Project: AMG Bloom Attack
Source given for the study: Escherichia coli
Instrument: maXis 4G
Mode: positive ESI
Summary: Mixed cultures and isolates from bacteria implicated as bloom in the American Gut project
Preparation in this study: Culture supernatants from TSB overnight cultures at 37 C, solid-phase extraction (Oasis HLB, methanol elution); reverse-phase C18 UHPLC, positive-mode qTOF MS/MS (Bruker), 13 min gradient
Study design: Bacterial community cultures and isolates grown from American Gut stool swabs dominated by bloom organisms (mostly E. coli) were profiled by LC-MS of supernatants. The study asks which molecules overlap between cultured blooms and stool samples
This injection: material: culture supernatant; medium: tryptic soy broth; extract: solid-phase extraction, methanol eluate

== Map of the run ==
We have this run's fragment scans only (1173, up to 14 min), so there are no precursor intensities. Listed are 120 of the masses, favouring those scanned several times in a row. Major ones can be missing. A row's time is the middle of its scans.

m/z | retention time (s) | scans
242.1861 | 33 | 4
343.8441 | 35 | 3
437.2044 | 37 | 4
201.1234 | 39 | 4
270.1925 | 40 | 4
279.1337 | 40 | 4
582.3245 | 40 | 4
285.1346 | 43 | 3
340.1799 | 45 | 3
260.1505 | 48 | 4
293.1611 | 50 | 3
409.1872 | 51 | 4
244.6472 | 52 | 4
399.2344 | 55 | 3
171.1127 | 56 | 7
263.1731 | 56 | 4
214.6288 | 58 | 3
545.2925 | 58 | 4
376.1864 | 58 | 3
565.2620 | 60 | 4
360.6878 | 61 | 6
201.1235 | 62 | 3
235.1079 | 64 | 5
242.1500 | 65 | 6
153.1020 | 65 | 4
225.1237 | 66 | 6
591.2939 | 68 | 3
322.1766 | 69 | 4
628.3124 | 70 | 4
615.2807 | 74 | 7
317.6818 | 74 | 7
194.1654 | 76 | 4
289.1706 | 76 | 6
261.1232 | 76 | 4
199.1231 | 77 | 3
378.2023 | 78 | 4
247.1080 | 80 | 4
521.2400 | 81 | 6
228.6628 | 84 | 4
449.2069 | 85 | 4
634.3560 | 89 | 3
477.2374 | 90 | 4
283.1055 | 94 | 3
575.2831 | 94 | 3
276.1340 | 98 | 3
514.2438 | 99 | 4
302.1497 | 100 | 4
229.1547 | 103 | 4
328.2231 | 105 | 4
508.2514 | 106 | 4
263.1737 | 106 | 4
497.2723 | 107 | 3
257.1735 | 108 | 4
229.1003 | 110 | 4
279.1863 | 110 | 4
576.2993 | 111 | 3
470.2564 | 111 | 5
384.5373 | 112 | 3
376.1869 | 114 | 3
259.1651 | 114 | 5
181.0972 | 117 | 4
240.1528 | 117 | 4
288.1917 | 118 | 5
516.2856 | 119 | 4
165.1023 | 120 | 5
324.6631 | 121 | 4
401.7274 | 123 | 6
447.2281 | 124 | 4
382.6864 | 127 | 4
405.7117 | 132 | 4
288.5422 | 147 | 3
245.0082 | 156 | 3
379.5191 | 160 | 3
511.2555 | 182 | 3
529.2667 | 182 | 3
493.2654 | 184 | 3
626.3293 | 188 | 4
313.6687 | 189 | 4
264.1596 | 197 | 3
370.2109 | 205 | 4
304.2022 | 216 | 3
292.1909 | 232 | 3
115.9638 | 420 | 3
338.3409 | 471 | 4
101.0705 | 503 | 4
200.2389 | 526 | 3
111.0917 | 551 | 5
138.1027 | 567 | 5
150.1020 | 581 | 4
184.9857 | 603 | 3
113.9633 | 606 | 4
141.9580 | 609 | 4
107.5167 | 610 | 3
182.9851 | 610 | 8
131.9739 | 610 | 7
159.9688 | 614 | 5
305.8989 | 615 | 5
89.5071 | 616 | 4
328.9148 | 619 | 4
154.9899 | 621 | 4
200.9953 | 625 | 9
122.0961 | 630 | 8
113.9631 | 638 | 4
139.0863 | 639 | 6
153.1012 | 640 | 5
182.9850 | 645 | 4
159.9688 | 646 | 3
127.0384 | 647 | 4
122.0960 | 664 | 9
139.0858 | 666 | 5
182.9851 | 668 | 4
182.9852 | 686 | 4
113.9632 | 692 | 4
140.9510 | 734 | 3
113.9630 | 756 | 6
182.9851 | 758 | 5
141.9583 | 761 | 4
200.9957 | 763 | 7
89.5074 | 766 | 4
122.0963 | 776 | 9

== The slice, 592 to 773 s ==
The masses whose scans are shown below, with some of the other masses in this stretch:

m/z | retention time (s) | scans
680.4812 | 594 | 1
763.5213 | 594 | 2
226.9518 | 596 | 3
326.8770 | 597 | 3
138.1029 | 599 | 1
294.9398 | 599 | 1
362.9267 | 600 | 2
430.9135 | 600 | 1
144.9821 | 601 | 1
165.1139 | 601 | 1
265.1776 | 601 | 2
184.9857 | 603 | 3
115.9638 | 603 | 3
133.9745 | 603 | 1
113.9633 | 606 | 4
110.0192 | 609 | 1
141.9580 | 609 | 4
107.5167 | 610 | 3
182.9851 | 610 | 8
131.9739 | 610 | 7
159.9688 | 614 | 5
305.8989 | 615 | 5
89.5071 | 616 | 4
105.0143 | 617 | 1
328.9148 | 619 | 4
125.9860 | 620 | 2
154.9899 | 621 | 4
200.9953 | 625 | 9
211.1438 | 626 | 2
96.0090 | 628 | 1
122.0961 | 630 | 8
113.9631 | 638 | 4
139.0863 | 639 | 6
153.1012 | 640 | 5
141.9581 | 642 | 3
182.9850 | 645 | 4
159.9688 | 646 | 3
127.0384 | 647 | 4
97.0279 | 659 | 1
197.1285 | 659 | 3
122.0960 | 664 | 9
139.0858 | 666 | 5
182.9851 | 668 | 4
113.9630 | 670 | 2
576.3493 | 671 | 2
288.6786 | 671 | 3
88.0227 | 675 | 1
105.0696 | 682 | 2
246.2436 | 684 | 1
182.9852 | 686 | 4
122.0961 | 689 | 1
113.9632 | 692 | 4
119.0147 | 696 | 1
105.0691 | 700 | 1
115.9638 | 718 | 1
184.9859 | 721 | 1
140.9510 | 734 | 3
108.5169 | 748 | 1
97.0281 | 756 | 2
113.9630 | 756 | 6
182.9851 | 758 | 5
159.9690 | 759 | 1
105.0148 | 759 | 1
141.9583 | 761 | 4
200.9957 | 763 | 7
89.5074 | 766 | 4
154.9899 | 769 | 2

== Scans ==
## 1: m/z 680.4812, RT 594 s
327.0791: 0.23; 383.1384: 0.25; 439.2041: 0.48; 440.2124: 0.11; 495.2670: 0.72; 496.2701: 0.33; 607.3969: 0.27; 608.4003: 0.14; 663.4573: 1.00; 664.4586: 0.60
[M+NH4]+ of C42H63O4P; best candidate, uncertain: Tris(2,4-di-tert-butylphenyl)phosphate, CC(C)(C)c1ccc(OP(=O)(Oc2ccc(C(C)(C)C)cc2C(C)(C)C)Oc2ccc(C(C)(C)C)cc2C(C)(C)C)c(C(C)(C)C)c1. Likely class: Organic phosphoric acids and derivatives.
Fragment ions: m/z 383.1384 C22H24O4P+; m/z 439.2041 C26H32O4P+; m/z 495.2670 C30H40O4P+ (loss of C12H27N); m/z 663.4573 C42H64O4P+ (loss of NH3)
Candidates for C42H63O4P [M+NH4]+, with the chance of each: Tris(2,4-di-tert-butylphenyl)phosphate, CC(C)(C)c1ccc(OP(=O)(Oc2ccc(C(C)(C)C)cc2C(C)(C)C)Oc2ccc(C(C)(C)C)cc2C(C)(C)C)c(C(C)(C)C)c1, p=63%; something else, p=37%

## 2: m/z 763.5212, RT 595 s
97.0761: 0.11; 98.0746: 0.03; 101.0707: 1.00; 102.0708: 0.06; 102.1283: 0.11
By mass alone: 102.1283 C6H16N+, 101.0707 C4H9N2O+, 97.0761 C5H9N2+.

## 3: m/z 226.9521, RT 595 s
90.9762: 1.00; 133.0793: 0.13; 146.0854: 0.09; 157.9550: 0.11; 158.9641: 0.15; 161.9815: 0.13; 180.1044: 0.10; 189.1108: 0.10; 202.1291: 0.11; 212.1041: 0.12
Reads as salt cluster ion. This scan alone may not settle the call.

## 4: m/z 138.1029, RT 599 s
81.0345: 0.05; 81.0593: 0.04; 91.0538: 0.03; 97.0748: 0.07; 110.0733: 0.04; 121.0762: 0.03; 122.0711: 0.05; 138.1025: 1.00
Composition C7H12N3+; not identified further.

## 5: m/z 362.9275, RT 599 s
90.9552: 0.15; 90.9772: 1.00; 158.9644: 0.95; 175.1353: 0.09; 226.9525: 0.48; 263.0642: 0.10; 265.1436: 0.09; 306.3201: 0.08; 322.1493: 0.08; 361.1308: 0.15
Reads as salt cluster ion.

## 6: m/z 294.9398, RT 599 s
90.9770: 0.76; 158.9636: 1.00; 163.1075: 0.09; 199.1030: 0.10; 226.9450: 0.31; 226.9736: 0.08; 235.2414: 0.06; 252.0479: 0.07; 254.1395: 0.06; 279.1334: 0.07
Reads as salt cluster ion.

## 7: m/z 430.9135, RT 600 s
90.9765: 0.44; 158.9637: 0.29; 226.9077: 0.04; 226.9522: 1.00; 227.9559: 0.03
Reads as salt cluster ion.

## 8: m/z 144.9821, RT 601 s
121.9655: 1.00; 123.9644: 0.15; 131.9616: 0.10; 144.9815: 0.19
Reads as inorganic or metal-containing ion.

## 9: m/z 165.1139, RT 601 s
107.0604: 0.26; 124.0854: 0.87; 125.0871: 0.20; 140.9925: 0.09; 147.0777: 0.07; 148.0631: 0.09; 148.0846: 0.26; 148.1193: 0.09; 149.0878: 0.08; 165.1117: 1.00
Composition C8H13N4+; not identified further. This scan alone may not settle the call.
Fragment ions: m/z 107.0604 C6H7N2+ (loss of C2H6N2); m/z 124.0854 C6H10N3+ (loss of C2H3N); m/z 165.1117 C8H13N4+ precursor

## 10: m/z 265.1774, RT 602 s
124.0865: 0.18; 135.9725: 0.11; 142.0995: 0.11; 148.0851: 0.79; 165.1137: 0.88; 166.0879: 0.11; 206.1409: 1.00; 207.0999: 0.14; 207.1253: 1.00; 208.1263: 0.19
No confident match or formula.

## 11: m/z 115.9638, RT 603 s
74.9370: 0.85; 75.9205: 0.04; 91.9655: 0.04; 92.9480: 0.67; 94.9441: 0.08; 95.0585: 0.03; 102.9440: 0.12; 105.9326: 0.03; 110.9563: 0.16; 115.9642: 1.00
Reads as inorganic or metal-containing ion.

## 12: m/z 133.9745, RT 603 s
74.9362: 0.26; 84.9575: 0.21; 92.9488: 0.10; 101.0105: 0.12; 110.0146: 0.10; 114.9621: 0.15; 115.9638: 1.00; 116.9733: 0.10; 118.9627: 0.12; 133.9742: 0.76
Reads as inorganic or metal-containing ion.

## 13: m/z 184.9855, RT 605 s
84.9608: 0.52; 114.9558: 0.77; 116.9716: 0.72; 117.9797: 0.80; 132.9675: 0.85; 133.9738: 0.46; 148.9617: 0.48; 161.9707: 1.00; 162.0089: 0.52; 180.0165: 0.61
Reads as inorganic or metal-containing ion.

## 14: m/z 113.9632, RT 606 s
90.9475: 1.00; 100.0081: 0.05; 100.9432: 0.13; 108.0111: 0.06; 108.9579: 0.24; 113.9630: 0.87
Reads as inorganic or metal-containing ion.

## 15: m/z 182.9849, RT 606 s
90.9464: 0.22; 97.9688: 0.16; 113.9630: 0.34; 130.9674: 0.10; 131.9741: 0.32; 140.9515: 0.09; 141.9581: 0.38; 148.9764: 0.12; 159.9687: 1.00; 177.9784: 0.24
Reads as inorganic or metal-containing ion.

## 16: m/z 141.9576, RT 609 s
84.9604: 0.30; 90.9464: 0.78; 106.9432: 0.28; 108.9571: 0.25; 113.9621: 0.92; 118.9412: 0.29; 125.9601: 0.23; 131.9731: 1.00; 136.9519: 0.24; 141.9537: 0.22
Reads as inorganic or metal-containing ion.

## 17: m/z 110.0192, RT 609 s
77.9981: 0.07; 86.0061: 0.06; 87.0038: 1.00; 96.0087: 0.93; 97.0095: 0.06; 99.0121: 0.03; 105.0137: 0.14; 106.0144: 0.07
Reads as inorganic or metal-containing ion. This scan alone may not settle the call.

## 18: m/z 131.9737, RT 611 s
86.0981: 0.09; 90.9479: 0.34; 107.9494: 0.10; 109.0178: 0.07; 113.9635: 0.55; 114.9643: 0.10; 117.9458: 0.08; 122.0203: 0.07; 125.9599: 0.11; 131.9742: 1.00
Reads as inorganic or metal-containing ion.

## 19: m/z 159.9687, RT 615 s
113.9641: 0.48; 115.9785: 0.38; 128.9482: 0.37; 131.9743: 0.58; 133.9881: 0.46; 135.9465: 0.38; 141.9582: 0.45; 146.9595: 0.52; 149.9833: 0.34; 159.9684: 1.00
Reads as inorganic or metal-containing ion. This scan alone may not settle the call.

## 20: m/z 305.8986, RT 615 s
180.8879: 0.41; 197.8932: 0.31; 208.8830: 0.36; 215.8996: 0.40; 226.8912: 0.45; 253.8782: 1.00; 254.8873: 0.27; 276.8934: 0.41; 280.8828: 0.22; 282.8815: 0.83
Reads as inorganic or metal-containing ion.

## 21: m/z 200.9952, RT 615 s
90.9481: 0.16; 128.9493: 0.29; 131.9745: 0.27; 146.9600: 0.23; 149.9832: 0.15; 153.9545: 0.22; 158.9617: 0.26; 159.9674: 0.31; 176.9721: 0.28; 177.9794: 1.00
Reads as inorganic or metal-containing ion.

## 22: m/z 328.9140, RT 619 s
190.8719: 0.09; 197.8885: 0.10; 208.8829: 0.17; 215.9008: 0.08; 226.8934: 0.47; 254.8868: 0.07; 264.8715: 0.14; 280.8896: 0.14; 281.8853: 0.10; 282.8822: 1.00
Reads as inorganic or metal-containing ion.

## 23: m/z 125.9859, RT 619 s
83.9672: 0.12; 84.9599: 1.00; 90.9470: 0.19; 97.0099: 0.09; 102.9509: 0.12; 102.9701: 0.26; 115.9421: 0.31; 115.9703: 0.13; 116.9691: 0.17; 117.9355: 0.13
Reads as inorganic or metal-containing ion.

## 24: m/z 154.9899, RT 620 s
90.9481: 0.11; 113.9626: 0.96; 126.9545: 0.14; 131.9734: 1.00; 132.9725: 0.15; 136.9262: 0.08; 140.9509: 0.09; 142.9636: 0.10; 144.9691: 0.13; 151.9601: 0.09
Reads as inorganic or metal-containing ion. This scan alone may not settle the call.

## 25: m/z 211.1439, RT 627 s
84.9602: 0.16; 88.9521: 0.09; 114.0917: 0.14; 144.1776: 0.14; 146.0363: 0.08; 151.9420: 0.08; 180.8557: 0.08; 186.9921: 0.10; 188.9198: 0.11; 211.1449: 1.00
Best ion formula, uncertain: C11H19N2O2+. This scan alone may not settle the call.

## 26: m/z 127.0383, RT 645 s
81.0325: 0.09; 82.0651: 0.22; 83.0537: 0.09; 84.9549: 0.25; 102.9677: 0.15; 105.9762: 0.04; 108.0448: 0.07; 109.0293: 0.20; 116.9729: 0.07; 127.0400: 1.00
Best ion formula, uncertain: C6H7O3+.

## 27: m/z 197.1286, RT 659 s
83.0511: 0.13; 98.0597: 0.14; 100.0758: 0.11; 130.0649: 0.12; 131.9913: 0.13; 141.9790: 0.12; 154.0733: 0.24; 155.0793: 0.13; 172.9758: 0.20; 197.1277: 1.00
Best ion formula, uncertain: C10H17N2O2+.

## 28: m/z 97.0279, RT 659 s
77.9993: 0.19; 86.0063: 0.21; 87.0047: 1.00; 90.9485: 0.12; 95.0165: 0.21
Best ion formula, uncertain: C5H5O2+. This scan alone may not settle the call. Much of the strong signal is not assigned to this ion.

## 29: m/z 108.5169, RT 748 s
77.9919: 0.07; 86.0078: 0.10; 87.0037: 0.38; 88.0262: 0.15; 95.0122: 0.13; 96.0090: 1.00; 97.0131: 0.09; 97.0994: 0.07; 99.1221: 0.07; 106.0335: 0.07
Unknown.

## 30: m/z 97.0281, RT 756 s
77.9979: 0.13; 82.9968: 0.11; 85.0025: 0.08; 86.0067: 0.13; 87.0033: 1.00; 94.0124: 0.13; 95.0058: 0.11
Best ion formula, uncertain: C5H5O2+. This scan alone may not settle the call. Much of the strong signal is not assigned to this ion.

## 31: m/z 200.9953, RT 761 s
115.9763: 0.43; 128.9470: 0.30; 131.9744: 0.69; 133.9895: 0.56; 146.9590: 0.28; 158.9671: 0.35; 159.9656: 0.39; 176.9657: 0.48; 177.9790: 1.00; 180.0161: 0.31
Reads as inorganic or metal-containing ion. This scan alone may not settle the call.

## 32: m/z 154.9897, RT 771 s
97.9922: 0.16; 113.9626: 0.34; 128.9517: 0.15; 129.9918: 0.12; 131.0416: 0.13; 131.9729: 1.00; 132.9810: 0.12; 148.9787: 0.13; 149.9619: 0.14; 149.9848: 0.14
Reads as inorganic or metal-containing ion. This scan alone may not settle the call.

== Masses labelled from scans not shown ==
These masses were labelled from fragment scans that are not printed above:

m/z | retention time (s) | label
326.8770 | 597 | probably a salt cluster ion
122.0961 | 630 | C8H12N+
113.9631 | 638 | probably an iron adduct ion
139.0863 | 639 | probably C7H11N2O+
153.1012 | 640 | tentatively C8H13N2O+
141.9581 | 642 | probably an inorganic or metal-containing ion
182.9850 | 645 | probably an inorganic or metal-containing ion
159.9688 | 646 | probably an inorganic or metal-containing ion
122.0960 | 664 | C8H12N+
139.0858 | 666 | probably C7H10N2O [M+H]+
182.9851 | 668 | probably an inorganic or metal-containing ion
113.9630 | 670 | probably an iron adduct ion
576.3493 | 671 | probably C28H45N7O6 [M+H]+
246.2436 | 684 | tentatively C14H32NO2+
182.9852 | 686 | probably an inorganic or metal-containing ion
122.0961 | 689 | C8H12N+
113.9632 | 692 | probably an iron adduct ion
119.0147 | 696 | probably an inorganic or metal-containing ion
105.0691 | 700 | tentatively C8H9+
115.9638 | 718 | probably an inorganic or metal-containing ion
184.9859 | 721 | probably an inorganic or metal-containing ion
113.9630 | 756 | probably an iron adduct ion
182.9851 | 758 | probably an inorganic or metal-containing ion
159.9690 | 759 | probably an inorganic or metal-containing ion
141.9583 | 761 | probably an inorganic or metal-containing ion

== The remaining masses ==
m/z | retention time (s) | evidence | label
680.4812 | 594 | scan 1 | tentatively Tris(2,4-di-tert-butylphenyl)phosphate, C42H63O4P [M+NH4]+, usually a lab contaminant
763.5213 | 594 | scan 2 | unknown
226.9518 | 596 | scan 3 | probably a salt cluster ion
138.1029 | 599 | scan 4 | probably C7H12N3+
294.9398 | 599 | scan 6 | probably a salt cluster ion
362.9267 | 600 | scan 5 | probably a salt cluster ion
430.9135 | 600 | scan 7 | probably a salt cluster ion
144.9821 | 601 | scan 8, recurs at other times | probably an inorganic or metal-containing ion (perhaps background, or a peak's tail)
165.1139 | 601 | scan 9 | probably C8H13N4+
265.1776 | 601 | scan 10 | unknown
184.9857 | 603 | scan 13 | probably an inorganic or metal-containing ion
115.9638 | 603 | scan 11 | probably an inorganic or metal-containing ion
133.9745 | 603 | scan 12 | probably an inorganic or metal-containing ion
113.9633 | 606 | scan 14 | probably an inorganic or metal-containing ion
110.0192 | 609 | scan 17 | probably an inorganic or metal-containing ion
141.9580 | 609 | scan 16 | probably an inorganic or metal-containing ion
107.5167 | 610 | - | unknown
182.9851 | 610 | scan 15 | probably an inorganic or metal-containing ion
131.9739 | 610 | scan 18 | probably an inorganic or metal-containing ion
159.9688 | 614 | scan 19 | probably an inorganic or metal-containing ion
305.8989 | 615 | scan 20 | probably an inorganic or metal-containing ion
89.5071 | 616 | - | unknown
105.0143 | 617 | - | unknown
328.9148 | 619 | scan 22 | probably an inorganic or metal-containing ion
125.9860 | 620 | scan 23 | probably an inorganic or metal-containing ion
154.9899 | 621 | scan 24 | probably an inorganic or metal-containing ion
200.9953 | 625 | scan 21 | probably an inorganic or metal-containing ion
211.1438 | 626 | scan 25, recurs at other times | tentatively C11H19N2O2+ (perhaps background, or a peak's tail)
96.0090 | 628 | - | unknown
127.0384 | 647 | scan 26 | tentatively C6H7O3+
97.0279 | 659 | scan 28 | tentatively C5H5O2+ (the spectrum may be mixed)
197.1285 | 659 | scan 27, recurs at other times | tentatively C10H17N2O2+ (perhaps background, or a peak's tail)
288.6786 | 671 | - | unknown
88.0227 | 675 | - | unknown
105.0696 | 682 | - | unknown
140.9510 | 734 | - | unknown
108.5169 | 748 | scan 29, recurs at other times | unknown (perhaps background, or a peak's tail)
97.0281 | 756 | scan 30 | tentatively C5H5O2+ (the spectrum may be mixed)
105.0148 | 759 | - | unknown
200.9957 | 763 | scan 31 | probably an inorganic or metal-containing ion
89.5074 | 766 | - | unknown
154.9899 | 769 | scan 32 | probably an inorganic or metal-containing ion